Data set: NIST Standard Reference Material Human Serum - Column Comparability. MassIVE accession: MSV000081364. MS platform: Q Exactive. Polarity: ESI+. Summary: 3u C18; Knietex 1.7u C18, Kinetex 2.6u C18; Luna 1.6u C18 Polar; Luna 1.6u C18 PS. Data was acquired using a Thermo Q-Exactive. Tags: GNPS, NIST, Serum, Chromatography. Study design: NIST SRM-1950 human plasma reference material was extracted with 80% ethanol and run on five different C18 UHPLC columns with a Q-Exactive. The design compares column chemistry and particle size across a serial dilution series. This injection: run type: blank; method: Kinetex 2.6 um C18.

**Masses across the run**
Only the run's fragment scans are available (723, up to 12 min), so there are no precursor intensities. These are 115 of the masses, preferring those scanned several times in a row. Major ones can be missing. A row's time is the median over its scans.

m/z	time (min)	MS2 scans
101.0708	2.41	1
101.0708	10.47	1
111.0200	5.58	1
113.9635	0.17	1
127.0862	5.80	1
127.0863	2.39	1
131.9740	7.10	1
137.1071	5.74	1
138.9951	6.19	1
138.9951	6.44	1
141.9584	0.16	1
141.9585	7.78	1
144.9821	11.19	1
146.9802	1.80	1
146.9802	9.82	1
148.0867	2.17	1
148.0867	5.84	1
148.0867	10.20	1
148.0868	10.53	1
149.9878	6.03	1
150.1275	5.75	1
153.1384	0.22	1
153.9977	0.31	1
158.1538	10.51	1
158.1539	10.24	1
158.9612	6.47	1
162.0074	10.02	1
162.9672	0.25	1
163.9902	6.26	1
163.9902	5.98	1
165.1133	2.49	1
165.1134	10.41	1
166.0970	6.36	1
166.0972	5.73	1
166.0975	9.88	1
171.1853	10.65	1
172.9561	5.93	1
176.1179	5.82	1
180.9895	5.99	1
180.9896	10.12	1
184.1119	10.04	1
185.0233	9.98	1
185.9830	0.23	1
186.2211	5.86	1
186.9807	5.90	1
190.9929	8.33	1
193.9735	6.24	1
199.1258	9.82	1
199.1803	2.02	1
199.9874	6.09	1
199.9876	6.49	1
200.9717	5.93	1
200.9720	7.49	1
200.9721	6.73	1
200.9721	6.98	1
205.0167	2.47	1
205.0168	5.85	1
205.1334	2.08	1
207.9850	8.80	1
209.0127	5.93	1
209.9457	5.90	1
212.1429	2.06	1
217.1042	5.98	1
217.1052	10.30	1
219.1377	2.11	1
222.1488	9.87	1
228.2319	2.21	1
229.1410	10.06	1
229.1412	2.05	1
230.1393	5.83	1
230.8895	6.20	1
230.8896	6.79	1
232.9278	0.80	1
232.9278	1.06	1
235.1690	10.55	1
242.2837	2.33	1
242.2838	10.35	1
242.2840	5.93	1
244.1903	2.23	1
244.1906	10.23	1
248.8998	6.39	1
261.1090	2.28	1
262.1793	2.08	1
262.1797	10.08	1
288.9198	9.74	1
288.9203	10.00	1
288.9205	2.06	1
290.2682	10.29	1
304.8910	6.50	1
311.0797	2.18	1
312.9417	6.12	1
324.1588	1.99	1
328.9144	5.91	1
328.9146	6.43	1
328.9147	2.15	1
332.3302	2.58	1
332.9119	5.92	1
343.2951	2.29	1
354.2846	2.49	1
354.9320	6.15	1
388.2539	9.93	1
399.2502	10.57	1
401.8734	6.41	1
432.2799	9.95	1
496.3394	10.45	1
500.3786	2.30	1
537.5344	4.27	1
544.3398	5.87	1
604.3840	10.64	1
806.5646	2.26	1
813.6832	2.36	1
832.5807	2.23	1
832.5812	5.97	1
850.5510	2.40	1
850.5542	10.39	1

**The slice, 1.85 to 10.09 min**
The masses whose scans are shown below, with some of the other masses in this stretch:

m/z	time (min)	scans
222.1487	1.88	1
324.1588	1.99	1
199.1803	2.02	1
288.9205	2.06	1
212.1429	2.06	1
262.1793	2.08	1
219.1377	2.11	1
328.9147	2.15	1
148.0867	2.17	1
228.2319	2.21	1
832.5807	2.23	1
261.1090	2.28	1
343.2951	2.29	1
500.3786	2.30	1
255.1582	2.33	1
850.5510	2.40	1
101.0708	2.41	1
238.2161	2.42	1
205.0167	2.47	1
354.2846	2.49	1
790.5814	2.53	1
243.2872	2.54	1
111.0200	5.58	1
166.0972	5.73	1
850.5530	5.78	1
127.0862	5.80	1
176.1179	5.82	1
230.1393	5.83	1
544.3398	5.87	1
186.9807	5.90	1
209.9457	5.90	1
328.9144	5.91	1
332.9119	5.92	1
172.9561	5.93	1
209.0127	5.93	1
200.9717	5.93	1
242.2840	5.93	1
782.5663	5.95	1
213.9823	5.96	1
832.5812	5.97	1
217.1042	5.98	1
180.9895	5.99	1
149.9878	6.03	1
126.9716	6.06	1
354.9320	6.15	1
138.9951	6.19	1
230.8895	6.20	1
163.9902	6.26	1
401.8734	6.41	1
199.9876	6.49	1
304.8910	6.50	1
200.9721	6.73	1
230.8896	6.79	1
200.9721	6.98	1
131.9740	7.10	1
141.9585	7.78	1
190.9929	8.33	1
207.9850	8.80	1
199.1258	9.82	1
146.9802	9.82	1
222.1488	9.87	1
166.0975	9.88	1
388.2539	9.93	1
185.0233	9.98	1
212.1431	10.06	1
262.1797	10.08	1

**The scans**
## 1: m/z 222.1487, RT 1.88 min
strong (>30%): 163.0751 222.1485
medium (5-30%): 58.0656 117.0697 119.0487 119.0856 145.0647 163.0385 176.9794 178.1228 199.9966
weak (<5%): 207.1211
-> The ion is C13H20NO2+. Estimated probability 1.00.
Fragment ions:
58.0656 C3H8N+ loss of C10H12O2
117.0697 C9H9+ loss of C4H11NO2
119.0487 C8H7O+ loss of C5H13NO
119.0856 C9H11+ loss of C4H9NO2
145.0647 C10H9O+
163.0751 C10H11O2+ loss of C3H9N
178.1228 C11H16NO+ loss of C2H4O
222.1485 C13H20NO2+ precursor

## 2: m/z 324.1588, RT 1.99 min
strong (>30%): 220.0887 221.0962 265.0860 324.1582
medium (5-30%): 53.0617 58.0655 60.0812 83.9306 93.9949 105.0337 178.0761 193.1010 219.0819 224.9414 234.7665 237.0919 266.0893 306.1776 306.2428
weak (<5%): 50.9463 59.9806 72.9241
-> The ion is C20H22NO3+. Estimated probability 1.00.
Fragment ions:
58.0655 C3H8N+
60.0812 C3H10N+
105.0337 C7H5O+
193.1010 C15H13+ loss of C5H9NO3
220.0887 C16H12O+•
221.0962 C16H13O+ loss of C4H9NO2
237.0919 C16H13O2+ loss of C4H9NO
265.0860 C17H13O3+ loss of C3H9N
324.1582 C20H22NO3+ precursor

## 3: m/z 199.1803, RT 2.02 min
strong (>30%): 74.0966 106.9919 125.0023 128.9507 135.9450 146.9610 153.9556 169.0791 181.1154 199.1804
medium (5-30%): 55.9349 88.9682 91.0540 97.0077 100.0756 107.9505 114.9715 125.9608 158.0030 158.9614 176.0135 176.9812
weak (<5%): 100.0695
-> Best ion formula, uncertain: C11H23N2O+. The call may need more than this one scan. Some main peaks are unassigned, so the spectrum may be mixed.

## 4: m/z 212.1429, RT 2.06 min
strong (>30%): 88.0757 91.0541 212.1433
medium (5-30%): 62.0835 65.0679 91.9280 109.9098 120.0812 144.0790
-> Best ion formula, uncertain: C15H18N+. The call may need more than this one scan. Estimated probability 0.84.
Fragment ions:
91.0541 C7H7+ loss of C8H11N
120.0812 C8H10N+ loss of C7H8
212.1433 C15H18N+ precursor

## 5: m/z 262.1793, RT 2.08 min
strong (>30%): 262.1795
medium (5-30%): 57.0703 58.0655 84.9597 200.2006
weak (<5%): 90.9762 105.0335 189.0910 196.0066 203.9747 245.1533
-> Likely formula C16H23NO2 ([M+H]+, ion C16H24NO2+). Estimated probability 0.82.
Candidates, with the chance of each:
(2,2,6,6-tetramethylpiperidin-4-yl) benzoate, CC1(C)CC(OC(=O)c2ccccc2)CC(C)(C)N1 as [M+H]+: 0.04
Axomadol, COc1cccc(C2(O)CC(O)CCC2CN(C)C)c1 as [M+H-H2O]+: 0.04
C#CCOc1ccccc1OCCCNC(C)(C)C as [M+H]+ (in silico): 0.04
other: 0.88
Fragment ions:
57.0703 C4H9+
58.0655 C3H8N+
105.0335 C7H5O+ loss of C9H19NO
189.0910 C12H13O2+ loss of C4H11N
245.1533 C16H21O2+ loss of NH3
262.1795 C16H24NO2+ precursor

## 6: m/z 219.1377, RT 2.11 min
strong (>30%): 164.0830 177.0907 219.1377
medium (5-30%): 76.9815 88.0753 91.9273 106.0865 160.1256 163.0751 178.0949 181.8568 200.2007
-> Best ion formula, uncertain: C14H19O2+. Another ion of the same compound would help confirm this. Estimated probability 0.56.
Fragment ions:
163.0751 C10H11O2+ loss of C4H8
164.0830 C10H12O2+•
177.0907 C11H13O2+ loss of C3H6
219.1377 C14H19O2+ precursor

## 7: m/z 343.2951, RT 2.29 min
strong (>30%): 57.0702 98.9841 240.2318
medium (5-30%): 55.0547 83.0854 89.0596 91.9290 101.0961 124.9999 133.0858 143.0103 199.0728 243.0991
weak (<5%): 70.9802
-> The ion is C19H39N2O3+. Estimated probability 1.00. Class: Carboxylic acids and derivatives.
Fragment ions:
55.0547 C4H7+
57.0702 C4H9+
83.0854 C6H11+
101.0961 C6H13O+
240.2318 C15H30NO+ loss of C4H9NO2

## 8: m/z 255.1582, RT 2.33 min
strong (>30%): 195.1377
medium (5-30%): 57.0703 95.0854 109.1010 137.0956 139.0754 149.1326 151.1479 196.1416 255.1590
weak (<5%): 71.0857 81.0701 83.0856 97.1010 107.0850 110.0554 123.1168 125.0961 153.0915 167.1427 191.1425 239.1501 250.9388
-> Likely formula C14H22O4 ([M+H]+, ion C14H23O4+). Estimated probability 0.89.
Fragment ions:
57.0703 C4H9+ loss of C10H14O4
81.0701 C6H9+ loss of C8H14O4
83.0856 C6H11+ loss of C8H12O4
95.0854 C7H11+ loss of C7H12O4
109.1010 C8H13+ loss of C6H10O4
123.1168 C9H15+ loss of C5H8O4
137.0956 C9H13O+ loss of C5H10O3
139.0754 C8H11O2+ loss of C6H12O2
149.1326 C11H17+ loss of C3H6O4
151.1479 C11H19+ loss of C3H4O4
167.1427 C11H19O+ loss of C3H4O3
195.1377 C12H19O2+ loss of C2H4O2
255.1590 C14H23O4+ precursor

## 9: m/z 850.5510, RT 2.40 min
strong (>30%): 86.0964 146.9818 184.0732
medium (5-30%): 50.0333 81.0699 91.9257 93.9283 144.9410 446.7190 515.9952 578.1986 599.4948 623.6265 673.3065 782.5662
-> Unassigned.

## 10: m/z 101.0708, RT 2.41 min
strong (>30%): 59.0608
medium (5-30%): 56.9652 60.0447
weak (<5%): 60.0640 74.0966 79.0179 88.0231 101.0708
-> Likely formula C4H8N2O ([M+H]+, ion C4H9N2O+). Estimated probability 0.81.
Candidates for C4H8N2O [M+H]+, with the chance of each:
N-(1-aminoethylidene)acetamide, CC(=O)N=C(C)N: 0.10
N-(methyliminomethyl)acetamide, CN=CNC(C)=O: 0.05
other: 0.85
Fragment ions:
59.0608 C2H7N2+ loss of C2H2O
60.0447 C2H6NO+ loss of C2H3N
101.0708 C4H9N2O+ precursor

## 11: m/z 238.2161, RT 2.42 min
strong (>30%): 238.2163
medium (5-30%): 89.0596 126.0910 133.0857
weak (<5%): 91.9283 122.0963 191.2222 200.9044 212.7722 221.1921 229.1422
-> Best ion formula, uncertain: C15H28NO+. The call may need more than this one scan.

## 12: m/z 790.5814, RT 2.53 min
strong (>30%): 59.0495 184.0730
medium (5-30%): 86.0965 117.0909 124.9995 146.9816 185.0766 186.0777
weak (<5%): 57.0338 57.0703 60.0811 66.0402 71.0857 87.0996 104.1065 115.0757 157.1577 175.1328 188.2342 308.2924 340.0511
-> No annotation.

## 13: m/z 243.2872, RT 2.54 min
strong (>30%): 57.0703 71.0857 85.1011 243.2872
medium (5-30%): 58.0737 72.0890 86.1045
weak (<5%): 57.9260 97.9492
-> The ion is C16H36N+. The selected precursor is its M+1 isotope peak. Estimated probability 0.98.

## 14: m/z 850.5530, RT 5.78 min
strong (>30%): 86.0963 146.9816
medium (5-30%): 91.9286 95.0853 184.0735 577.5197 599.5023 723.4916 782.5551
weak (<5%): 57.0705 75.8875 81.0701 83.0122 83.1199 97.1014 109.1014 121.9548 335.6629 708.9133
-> No annotation.

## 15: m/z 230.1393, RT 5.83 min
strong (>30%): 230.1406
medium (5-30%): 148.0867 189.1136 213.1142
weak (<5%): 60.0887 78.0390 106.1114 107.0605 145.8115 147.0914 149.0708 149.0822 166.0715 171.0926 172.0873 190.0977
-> The ion is C12H16N5+. Estimated probability 1.00.
Fragment ions:
107.0605 C6H7N2+ loss of C6H9N3
148.0867 C8H10N3+ loss of C4H6N2
149.0822 C7H9N4+ loss of C5H7N
171.0926 C11H11N2+ loss of CH5N3
172.0873 C10H10N3+ loss of C2H6N2
189.1136 C10H13N4+ loss of C2H3N
213.1142 C12H13N4+ loss of NH3
230.1406 C12H16N5+ precursor

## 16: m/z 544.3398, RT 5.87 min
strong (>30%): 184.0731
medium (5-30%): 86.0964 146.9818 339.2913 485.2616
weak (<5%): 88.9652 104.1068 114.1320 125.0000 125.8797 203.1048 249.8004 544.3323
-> Best ion formula, uncertain: C26H52NNaO7P+. Estimated probability 0.81. Class: Glycerophospholipids.
Fragment ions:
86.0964 C5H12N+
146.9818 C2H5NaO4P+
485.2616 C23H43NaO7P+ loss of C3H9N
544.3323 C26H52NNaO7P+ precursor

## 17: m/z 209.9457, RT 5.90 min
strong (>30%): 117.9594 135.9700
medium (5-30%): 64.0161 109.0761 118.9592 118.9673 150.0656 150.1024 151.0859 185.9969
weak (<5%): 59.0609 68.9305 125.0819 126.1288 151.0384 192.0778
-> Unknown.

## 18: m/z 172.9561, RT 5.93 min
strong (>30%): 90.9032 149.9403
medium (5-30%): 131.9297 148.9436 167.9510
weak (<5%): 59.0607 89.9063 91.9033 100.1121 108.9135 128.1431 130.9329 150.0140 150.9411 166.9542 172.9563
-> Reads as inorganic or metal-containing ion. Estimated probability 0.80.

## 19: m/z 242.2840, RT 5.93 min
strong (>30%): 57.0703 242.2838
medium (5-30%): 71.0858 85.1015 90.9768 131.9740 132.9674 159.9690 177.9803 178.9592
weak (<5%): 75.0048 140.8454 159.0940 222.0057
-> The ion is C16H36N+. This scan alone may not settle the call.

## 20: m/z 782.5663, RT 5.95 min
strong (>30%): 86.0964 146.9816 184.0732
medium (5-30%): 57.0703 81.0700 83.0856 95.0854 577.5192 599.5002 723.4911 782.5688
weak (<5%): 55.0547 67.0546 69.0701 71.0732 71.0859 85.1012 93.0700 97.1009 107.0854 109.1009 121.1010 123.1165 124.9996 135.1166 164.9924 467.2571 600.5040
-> Likely formula C42H82NO8P ([M+Na]+, ion C42H82NNaO8P+). Estimated probability 0.73.
Fragment ions:
57.0703 C4H9+
67.0546 C5H7+
69.0701 C5H9+
71.0859 C5H11+
81.0700 C6H9+
83.0856 C6H11+
86.0964 C5H12N+
95.0854 C7H11+
97.1009 C7H13+
146.9816 C2H5NaO4P+
577.5192 C37H69O4+
723.4911 C39H73NaO8P+ loss of C3H9N
782.5688 C42H82NNaO8P+ precursor

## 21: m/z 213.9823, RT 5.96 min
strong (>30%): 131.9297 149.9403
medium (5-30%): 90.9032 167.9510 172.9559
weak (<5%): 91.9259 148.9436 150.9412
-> Reads as inorganic or metal-containing ion. Estimated probability 0.80.

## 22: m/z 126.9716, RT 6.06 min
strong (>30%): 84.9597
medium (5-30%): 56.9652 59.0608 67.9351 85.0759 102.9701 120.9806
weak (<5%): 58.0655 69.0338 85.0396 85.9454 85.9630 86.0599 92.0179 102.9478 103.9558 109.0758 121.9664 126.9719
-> Reads as inorganic or metal-containing ion. Estimated probability 0.80.

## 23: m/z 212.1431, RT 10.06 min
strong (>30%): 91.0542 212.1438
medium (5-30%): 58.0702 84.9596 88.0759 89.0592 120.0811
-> The ion is C15H18N+. Estimated probability 1.00.
Fragment ions:
91.0542 C7H7+ loss of C8H11N
120.0811 C8H10N+ loss of C7H8
212.1438 C15H18N+ precursor

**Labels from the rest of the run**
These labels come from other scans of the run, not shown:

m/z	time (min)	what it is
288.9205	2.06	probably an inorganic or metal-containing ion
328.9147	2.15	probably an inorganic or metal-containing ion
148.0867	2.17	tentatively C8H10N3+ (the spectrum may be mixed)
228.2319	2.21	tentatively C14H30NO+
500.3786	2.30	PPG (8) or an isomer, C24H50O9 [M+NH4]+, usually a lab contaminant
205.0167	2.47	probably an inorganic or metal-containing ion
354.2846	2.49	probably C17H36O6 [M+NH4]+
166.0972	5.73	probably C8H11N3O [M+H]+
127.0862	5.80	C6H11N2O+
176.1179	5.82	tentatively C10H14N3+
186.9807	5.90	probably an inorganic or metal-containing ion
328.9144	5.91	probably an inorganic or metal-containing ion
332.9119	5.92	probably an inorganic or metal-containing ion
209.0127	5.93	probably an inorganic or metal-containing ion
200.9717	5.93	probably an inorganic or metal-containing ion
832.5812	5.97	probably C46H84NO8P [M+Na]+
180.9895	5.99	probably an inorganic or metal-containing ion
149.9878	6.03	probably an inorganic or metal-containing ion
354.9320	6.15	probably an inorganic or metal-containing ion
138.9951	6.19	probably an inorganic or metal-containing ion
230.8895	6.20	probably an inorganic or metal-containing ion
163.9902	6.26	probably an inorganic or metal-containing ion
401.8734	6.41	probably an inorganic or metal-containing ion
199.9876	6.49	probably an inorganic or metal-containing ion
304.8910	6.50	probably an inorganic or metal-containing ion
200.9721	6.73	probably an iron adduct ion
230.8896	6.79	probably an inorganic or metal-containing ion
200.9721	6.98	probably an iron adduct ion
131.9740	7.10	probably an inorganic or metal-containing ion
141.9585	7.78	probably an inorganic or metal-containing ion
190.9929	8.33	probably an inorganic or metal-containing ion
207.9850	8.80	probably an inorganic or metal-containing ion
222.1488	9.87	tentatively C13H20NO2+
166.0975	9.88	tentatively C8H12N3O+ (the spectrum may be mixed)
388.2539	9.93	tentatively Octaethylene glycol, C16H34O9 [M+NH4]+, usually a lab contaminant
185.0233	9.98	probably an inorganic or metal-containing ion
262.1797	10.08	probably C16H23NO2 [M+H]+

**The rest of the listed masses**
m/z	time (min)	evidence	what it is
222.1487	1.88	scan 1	C13H20NO2+
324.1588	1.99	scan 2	C20H22NO3+
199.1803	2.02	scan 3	tentatively C11H23N2O+ (the spectrum may be mixed)
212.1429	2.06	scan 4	tentatively C15H18N+
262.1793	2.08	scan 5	probably C16H23NO2 [M+H]+
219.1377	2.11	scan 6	tentatively C14H19O2+
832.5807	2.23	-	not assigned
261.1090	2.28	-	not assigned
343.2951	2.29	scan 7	C19H39N2O3+
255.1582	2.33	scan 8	probably C14H22O4 [M+H]+
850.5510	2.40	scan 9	not assigned
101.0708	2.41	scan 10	probably C4H8N2O [M+H]+
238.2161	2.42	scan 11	tentatively C15H28NO+
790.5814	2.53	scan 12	not assigned
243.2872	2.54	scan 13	perhaps an isotope peak of C16H36N+
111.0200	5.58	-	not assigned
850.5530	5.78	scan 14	not assigned
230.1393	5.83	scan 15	C12H16N5+
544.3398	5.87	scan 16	tentatively C26H52NNaO7P+
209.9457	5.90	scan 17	not assigned
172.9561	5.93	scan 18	probably an inorganic or metal-containing ion
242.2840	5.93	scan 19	probably C16H36N+
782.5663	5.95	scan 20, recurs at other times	probably C42H82NO8P [M+Na]+ (perhaps background, or a peak's tail)
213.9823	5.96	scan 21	probably an inorganic or metal-containing ion
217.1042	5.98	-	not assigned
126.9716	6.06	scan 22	probably an inorganic or metal-containing ion
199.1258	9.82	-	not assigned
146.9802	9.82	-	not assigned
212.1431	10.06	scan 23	C15H18N+